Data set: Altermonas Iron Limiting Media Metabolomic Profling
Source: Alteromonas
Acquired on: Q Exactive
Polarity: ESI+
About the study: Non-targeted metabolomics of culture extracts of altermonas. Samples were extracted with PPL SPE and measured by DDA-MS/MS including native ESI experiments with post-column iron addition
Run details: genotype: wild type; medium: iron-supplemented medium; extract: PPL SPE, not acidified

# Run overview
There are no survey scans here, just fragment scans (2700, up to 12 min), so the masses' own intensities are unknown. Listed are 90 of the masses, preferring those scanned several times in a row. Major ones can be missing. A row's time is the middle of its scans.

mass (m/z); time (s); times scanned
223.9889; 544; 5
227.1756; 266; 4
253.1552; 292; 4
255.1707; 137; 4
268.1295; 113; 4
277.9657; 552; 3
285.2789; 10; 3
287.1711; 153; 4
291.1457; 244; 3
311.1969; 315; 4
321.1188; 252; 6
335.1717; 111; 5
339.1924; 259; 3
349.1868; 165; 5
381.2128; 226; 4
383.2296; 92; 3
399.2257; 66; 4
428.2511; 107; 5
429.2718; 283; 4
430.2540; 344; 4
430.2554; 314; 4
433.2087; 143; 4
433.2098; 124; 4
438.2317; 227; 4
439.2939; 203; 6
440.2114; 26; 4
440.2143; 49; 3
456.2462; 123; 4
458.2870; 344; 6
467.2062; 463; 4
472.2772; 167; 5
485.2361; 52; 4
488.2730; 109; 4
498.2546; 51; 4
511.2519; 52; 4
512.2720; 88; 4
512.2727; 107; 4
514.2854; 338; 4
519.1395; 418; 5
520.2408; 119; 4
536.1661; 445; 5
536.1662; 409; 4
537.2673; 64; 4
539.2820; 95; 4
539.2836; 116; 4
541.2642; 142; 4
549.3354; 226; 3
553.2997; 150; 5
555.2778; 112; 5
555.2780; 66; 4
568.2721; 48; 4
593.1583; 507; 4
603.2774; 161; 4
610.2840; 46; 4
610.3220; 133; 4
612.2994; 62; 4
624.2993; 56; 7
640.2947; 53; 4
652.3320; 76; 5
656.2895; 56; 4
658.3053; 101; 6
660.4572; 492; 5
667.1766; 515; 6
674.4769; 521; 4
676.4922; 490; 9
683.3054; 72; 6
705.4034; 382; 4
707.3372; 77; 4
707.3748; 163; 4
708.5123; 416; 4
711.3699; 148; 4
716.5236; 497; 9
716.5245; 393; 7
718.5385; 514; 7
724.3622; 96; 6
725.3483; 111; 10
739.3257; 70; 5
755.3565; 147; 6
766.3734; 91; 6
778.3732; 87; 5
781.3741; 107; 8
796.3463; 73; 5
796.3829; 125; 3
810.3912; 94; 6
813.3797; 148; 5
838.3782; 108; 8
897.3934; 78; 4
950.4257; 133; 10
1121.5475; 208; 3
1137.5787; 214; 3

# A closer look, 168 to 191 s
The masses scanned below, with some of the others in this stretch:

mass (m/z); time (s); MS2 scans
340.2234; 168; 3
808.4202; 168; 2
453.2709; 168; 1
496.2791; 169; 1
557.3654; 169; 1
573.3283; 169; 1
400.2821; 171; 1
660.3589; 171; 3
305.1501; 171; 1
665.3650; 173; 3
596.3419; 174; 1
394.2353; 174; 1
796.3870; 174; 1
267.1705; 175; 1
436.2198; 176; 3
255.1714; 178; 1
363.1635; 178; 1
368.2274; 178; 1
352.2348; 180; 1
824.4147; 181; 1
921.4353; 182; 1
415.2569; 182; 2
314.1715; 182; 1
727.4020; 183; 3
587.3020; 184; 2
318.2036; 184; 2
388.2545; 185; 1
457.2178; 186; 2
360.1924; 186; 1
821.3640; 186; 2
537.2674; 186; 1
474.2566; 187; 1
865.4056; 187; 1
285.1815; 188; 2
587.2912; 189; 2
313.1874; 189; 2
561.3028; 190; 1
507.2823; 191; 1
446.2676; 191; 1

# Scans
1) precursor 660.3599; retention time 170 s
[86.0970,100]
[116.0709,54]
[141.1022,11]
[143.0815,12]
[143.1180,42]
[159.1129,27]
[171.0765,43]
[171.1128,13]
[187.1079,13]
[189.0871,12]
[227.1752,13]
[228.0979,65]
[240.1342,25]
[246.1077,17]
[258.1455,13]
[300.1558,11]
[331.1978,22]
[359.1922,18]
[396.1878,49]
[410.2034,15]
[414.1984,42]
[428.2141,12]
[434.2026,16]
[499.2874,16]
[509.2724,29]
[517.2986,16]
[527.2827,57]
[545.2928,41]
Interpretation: C28H50N7O11+; most likely C28H49N7O11 as [M+H]+. No structure assigned.
Assigned peaks: m/z 86.0970 C5H12N+; m/z 116.0709 C5H10NO2+; m/z 141.1022 C7H13N2O+; m/z 143.0815 C6H11N2O2+; m/z 143.1180 C7H15N2O+; m/z 159.1129 C7H15N2O2+; m/z 171.0765 C7H11N2O3+; m/z 171.1128 C8H15N2O2+; m/z 187.1079 C8H15N2O3+; m/z 189.0871 C7H13N2O4+; m/z 227.1752 C12H23N2O2+; m/z 228.0979 C9H14N3O4+; m/z 240.1342 C11H18N3O3+; m/z 331.1978 C14H27N4O5+; m/z 434.2026 C19H32NO10+; m/z 517.2986 C22H41N6O8+; m/z 527.2827 C23H39N6O8+; m/z 545.2928 C23H41N6O9+

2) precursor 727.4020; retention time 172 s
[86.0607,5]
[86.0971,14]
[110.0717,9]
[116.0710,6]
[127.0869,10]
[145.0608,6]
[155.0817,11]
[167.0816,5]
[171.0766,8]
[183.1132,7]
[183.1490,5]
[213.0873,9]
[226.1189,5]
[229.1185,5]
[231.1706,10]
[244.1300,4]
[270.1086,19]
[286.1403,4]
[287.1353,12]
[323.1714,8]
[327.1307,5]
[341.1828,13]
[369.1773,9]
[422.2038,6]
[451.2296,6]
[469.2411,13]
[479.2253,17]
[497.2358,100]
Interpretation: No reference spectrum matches. Formula: undetermined. Low-mass fragments fit 171.0766 C7H11N2O3+, 145.0608 C5H9N2O3+, 127.0869 C6H11N2O+, 116.0710 C5H10NO2+, 86.0971 C5H12N+, 86.0607 C4H8NO+.

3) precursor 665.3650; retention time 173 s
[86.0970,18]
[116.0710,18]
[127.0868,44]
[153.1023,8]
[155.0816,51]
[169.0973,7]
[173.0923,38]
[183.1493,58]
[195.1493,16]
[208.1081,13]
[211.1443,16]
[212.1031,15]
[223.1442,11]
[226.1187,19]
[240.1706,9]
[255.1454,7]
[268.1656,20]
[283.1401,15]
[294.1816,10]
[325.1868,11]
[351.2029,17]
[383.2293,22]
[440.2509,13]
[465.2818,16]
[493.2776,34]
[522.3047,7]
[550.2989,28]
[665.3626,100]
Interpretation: C30H49N8O9+; most likely C30H48N8O9 as [M+H]+. No structure assigned.
Assigned peaks: m/z 86.0970 C5H12N+; m/z 116.0710 C5H10NO2+; m/z 127.0868 C6H11N2O+; m/z 153.1023 C8H13N2O+; m/z 155.0816 C7H11N2O2+; m/z 169.0973 C8H13N2O2+; m/z 173.0923 C7H13N2O3+; m/z 183.1493 C10H19N2O+; m/z 195.1493 C11H19N2O+; m/z 208.1081 C10H14N3O2+; m/z 211.1443 C11H19N2O2+; m/z 212.1031 C9H14N3O3+; m/z 223.1442 C12H19N2O2+; m/z 226.1187 C10H16N3O3+; m/z 240.1706 C12H22N3O2+; m/z 268.1656 C13H22N3O3+; m/z 294.1816 C15H24N3O3+; m/z 440.2509 C20H34N5O6+; m/z 493.2776 C23H37N6O6+; m/z 550.2989 C25H40N7O7+; m/z 665.3626 precursor

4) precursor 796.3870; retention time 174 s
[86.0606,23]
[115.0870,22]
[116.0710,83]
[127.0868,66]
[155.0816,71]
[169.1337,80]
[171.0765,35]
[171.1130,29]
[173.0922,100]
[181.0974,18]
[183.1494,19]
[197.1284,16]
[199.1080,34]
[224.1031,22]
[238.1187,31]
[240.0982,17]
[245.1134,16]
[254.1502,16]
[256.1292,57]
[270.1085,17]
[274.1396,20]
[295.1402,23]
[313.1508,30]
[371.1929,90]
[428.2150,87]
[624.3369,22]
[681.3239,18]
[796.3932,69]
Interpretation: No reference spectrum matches. Formula: undetermined. Low-mass fragments fit 173.0922 C7H13N2O3+, 171.0765 C7H11N2O3+, 127.0868 C6H11N2O+, 116.0710 C5H10NO2+, 115.0870 C5H11N2O+, 86.0606 C4H8NO+.

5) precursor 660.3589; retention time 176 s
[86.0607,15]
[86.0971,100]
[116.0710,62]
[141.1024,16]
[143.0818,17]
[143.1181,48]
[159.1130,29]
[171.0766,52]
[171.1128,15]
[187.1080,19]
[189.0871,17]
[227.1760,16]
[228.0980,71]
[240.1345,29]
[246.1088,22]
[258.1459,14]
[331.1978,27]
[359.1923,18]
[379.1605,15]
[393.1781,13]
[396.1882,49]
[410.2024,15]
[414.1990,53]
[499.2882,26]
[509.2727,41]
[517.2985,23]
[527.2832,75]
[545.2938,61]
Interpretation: C28H50N7O11+; most likely C28H49N7O11 as [M+H]+. No structure assigned.
Assigned peaks: m/z 86.0607 C4H8NO+; m/z 86.0971 C5H12N+; m/z 116.0710 C5H10NO2+; m/z 141.1024 C7H13N2O+; m/z 143.0818 C6H11N2O2+; m/z 143.1181 C7H15N2O+; m/z 159.1130 C7H15N2O2+; m/z 171.0766 C7H11N2O3+; m/z 171.1128 C8H15N2O2+; m/z 187.1080 C8H15N2O3+; m/z 189.0871 C7H13N2O4+; m/z 227.1760 C12H23N2O2+; m/z 228.0980 C9H14N3O4+; m/z 240.1345 C11H18N3O3+; m/z 246.1088 C9H16N3O5+; m/z 331.1978 C14H27N4O5+; m/z 517.2985 C22H41N6O8+

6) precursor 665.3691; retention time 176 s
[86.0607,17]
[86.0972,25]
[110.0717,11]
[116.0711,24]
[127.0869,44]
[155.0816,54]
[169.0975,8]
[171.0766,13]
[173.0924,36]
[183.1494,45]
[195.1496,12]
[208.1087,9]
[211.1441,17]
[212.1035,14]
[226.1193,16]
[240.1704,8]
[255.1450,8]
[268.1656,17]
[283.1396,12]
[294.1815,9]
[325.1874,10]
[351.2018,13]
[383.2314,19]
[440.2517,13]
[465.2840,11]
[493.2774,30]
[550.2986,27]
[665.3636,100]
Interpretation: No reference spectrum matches. Formula: undetermined. Low-mass fragments fit 173.0924 C7H13N2O3+, 171.0766 C7H11N2O3+, 169.0975 C8H13N2O2+, 127.0869 C6H11N2O+, 116.0711 C5H10NO2+, 86.0972 C5H12N+, 86.0607 C4H8NO+.

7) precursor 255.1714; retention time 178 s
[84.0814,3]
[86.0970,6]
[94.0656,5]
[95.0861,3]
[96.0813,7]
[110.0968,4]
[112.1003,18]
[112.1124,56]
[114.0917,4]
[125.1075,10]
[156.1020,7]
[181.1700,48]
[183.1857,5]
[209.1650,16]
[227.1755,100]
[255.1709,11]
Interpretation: Tentative composition C13H23N2O3+. A better scan would help confirm this.
Assigned peaks: m/z 86.0970 C5H12N+; m/z 94.0656 C6H8N+; m/z 96.0813 C6H10N+; m/z 110.0968 C7H12N+; m/z 112.1124 C7H14N+; m/z 114.0917 C6H12NO+; m/z 125.1075 C7H13N2+; m/z 156.1020 C8H14NO2+ (C5H9NO lost); m/z 181.1700 C11H21N2+ (C2H2O3 lost); m/z 183.1857 C11H23N2+ (C2O3 lost); m/z 209.1650 C12H21N2O+ (CH2O2 lost); m/z 227.1755 C12H23N2O2+ (CO lost); m/z 255.1709 precursor

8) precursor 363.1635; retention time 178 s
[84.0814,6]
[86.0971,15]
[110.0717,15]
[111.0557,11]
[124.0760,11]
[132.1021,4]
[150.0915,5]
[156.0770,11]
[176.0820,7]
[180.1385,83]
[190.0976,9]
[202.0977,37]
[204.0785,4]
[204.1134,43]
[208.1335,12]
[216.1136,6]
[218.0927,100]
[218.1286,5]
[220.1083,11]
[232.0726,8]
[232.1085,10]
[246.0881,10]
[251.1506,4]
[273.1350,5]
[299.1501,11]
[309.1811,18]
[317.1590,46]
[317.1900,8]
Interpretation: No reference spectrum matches. Formula: undetermined. Mass differences fit CH2O2 to 317.1590. Low-mass fragments fit 156.0770 C6H10N3O2+, 124.0760 C7H10NO+, 111.0557 C5H7N2O+, 86.0971 C5H12N+, 84.0814 C5H10N+.

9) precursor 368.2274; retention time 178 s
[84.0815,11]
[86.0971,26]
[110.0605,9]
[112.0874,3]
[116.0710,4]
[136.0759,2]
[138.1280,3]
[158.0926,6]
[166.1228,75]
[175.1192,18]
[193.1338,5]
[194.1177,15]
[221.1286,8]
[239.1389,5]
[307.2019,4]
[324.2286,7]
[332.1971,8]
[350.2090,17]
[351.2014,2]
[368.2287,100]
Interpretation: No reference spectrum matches. Tentative formulas, best first: C16H34NO8+, score 0.14; C20H34NO3S+, score 0.11. Low-mass fragments fit 158.0926 C6H12N3O2+, 110.0605 C6H8NO+, 86.0971 C5H12N+, 84.0815 C5H10N+.

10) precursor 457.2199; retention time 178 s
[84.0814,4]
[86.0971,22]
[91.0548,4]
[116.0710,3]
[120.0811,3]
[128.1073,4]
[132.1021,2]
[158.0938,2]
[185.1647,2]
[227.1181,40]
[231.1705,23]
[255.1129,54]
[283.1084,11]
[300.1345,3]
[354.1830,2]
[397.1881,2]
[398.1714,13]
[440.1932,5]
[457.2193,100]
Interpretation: Tentative composition C22H29N6O5+.
Assigned peaks: m/z 84.0814 C5H10N+; m/z 86.0971 C5H12N+; m/z 91.0548 C7H7+; m/z 116.0710 C5H10NO2+; m/z 120.0811 C8H10N+; m/z 128.1073 C7H14NO+; m/z 132.1021 C6H14NO2+; m/z 227.1181 C14H15N2O+; m/z 231.1705 C11H23N2O3+; m/z 255.1129 C15H15N2O2+; m/z 283.1084 C16H15N2O3+; m/z 300.1345 C16H18N3O3+; m/z 398.1714 C21H24N3O5+ (CH5N3 lost); m/z 440.1932 C22H26N5O5+ (NH3 lost); m/z 457.2193 precursor

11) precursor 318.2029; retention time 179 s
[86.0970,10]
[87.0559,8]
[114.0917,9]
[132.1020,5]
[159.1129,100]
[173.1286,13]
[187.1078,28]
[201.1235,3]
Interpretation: C14H28N3O5+; most likely C14H27N3O5 as [M+H]+. No structure assigned. Class: Carboxylic acids and derivatives.
Assigned peaks: m/z 86.0970 C5H12N+; m/z 87.0559 C3H7N2O+; m/z 114.0917 C6H12NO+; m/z 132.1020 C6H14NO2+; m/z 159.1129 C7H15N2O2+; m/z 173.1286 C8H17N2O2+; m/z 187.1078 C8H15N2O3+
Ranked candidates for C14H27N3O5 [M+H]+: Ser-Val-Leu, CC(C)CC(NC(=O)C(NC(=O)C(N)CO)C(C)C)C(=O)O, p=25%; Ser-Val-Ile, CCC(C)C(NC(=O)C(NC(=O)C(N)CO)C(C)C)C(=O)O, p=12%; something else, p=63%

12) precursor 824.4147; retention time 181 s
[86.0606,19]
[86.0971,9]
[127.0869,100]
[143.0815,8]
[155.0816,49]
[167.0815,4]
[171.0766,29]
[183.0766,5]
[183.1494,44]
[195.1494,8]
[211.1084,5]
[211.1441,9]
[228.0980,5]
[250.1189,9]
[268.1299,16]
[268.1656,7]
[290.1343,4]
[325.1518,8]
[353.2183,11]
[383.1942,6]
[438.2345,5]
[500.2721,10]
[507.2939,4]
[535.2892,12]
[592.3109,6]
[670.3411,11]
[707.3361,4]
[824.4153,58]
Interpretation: C36H58N9O13+; most likely C36H57N9O13 as [M+H]+. No structure assigned.
Assigned peaks: m/z 86.0606 C4H8NO+; m/z 86.0971 C5H12N+; m/z 127.0869 C6H11N2O+; m/z 143.0815 C6H11N2O2+; m/z 155.0816 C7H11N2O2+; m/z 171.0766 C7H11N2O3+; m/z 183.0766 C8H11N2O3+; m/z 183.1494 C10H19N2O+; m/z 195.1494 C11H19N2O+; m/z 211.1084 C10H15N2O3+; m/z 211.1441 C11H19N2O2+; m/z 228.0980 C9H14N3O4+; m/z 250.1189 C12H16N3O3+; m/z 268.1656 C13H22N3O3+; m/z 290.1343 C11H20N3O6+; m/z 824.4153 precursor

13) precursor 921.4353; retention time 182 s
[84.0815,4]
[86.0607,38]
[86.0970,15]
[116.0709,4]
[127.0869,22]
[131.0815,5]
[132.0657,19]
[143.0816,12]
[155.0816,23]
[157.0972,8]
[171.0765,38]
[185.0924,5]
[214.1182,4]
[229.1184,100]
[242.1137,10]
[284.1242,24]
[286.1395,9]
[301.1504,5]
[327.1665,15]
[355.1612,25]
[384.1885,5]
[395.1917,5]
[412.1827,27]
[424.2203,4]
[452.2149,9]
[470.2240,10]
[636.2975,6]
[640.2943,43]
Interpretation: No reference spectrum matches. Formula: undetermined. Low-mass fragments fit 171.0765 C7H11N2O3+, 143.0816 C6H11N2O2+, 132.0657 C5H10NO3+, 127.0869 C6H11N2O+, 86.0970 C5H12N+, 86.0607 C4H8NO+.

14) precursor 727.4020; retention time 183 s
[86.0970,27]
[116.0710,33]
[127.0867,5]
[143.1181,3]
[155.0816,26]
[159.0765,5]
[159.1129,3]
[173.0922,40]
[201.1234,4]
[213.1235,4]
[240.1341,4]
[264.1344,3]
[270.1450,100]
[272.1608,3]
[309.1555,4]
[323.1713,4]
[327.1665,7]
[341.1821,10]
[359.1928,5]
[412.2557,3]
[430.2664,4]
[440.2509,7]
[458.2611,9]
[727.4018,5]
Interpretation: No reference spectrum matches. Formula: undetermined. Low-mass fragments fit 173.0922 C7H13N2O3+, 127.0867 C6H11N2O+, 116.0710 C5H10NO2+, 86.0970 C5H12N+.

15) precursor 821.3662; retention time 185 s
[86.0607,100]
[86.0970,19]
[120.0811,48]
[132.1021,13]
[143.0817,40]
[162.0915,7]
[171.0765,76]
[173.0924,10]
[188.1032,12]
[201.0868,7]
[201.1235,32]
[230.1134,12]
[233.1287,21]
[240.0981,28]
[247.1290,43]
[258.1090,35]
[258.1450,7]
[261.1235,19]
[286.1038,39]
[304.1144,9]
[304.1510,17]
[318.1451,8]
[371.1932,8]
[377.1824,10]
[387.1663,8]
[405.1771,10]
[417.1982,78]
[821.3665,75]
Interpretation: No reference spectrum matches. Formula: undetermined. Low-mass fragments fit 173.0924 C7H13N2O3+, 171.0765 C7H11N2O3+, 143.0817 C6H11N2O2+, 132.1021 C6H14NO2+, 120.0811 C8H10N+, 86.0970 C5H12N+, 86.0607 C4H8NO+.

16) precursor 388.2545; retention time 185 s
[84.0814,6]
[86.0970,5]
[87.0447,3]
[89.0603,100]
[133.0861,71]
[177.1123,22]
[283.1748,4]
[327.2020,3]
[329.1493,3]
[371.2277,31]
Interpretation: [M+NH4]+ of C16H34O9, probably Octaethylene glycol, OCCOCCOCCOCCOCCOCCOCCOCCO. Class: Organooxygen compounds.
Assigned peaks: m/z 89.0603 C4H9O2+ (piece *CCOCCO); m/z 133.0861 C6H13O3+ (piece *CCOCCOCCO); m/z 177.1123 C8H17O4+ (piece *CCOCCOCCOCCO); m/z 371.2277 C16H35O9+ (NH3 lost)
Ranked candidates for C16H34O9 [M+NH4]+: Octaethylene glycol, OCCOCCOCCOCCOCCOCCOCCOCCO, p=90%; something else, p=10%

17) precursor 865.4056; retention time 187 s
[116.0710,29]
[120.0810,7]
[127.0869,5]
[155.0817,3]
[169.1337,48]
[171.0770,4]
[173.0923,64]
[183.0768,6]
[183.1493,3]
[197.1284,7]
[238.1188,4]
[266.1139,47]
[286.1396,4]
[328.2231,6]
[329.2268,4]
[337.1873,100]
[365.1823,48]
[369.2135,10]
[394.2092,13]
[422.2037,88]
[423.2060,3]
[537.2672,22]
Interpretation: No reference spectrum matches. Formula: undetermined. Low-mass fragments fit 173.0923 C7H13N2O3+, 127.0869 C6H11N2O+, 120.0810 C8H10N+, 116.0710 C5H10NO2+.

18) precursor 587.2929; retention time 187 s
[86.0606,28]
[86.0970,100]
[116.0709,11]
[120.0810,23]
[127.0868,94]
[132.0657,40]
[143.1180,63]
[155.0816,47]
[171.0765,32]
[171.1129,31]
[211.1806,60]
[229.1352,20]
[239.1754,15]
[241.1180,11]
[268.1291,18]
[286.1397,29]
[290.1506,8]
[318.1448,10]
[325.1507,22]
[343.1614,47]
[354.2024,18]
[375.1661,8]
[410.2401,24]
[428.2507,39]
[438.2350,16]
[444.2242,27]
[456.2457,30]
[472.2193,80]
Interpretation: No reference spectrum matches. Formula: undetermined. Low-mass fragments fit 171.0765 C7H11N2O3+, 132.0657 C5H10NO3+, 127.0868 C6H11N2O+, 120.0810 C8H10N+, 116.0709 C5H10NO2+, 86.0970 C5H12N+, 86.0606 C4H8NO+.

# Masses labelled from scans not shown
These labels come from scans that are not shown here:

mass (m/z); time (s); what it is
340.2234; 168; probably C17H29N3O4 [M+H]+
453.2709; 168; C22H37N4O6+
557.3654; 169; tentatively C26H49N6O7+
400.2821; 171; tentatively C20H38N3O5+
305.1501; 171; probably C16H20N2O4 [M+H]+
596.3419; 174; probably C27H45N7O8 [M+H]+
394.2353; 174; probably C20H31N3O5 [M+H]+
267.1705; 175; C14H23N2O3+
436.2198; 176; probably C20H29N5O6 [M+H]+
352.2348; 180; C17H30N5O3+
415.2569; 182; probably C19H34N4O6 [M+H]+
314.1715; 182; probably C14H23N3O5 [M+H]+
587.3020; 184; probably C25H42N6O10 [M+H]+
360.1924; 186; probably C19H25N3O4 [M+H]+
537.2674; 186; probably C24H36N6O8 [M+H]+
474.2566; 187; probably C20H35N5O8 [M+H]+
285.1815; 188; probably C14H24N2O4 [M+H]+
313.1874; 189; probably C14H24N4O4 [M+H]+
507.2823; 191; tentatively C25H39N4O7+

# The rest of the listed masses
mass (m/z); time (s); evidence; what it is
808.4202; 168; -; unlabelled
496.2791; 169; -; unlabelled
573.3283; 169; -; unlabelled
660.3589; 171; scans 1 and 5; probably C28H49N7O11 [M+H]+
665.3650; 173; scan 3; probably C30H48N8O9 [M+H]+
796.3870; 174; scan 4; unlabelled
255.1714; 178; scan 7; tentatively C13H23N2O3+
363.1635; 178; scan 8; unlabelled
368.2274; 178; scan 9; unlabelled
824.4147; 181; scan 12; probably C36H57N9O13 [M+H]+
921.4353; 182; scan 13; unlabelled
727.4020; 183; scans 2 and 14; unlabelled
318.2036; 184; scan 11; probably C14H27N3O5 [M+H]+
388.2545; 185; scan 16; likely Octaethylene glycol, C16H34O9 [M+NH4]+, usually a lab contaminant
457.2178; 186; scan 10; tentatively C22H29N6O5+
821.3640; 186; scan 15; unlabelled
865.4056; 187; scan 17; unlabelled
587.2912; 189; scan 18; unlabelled
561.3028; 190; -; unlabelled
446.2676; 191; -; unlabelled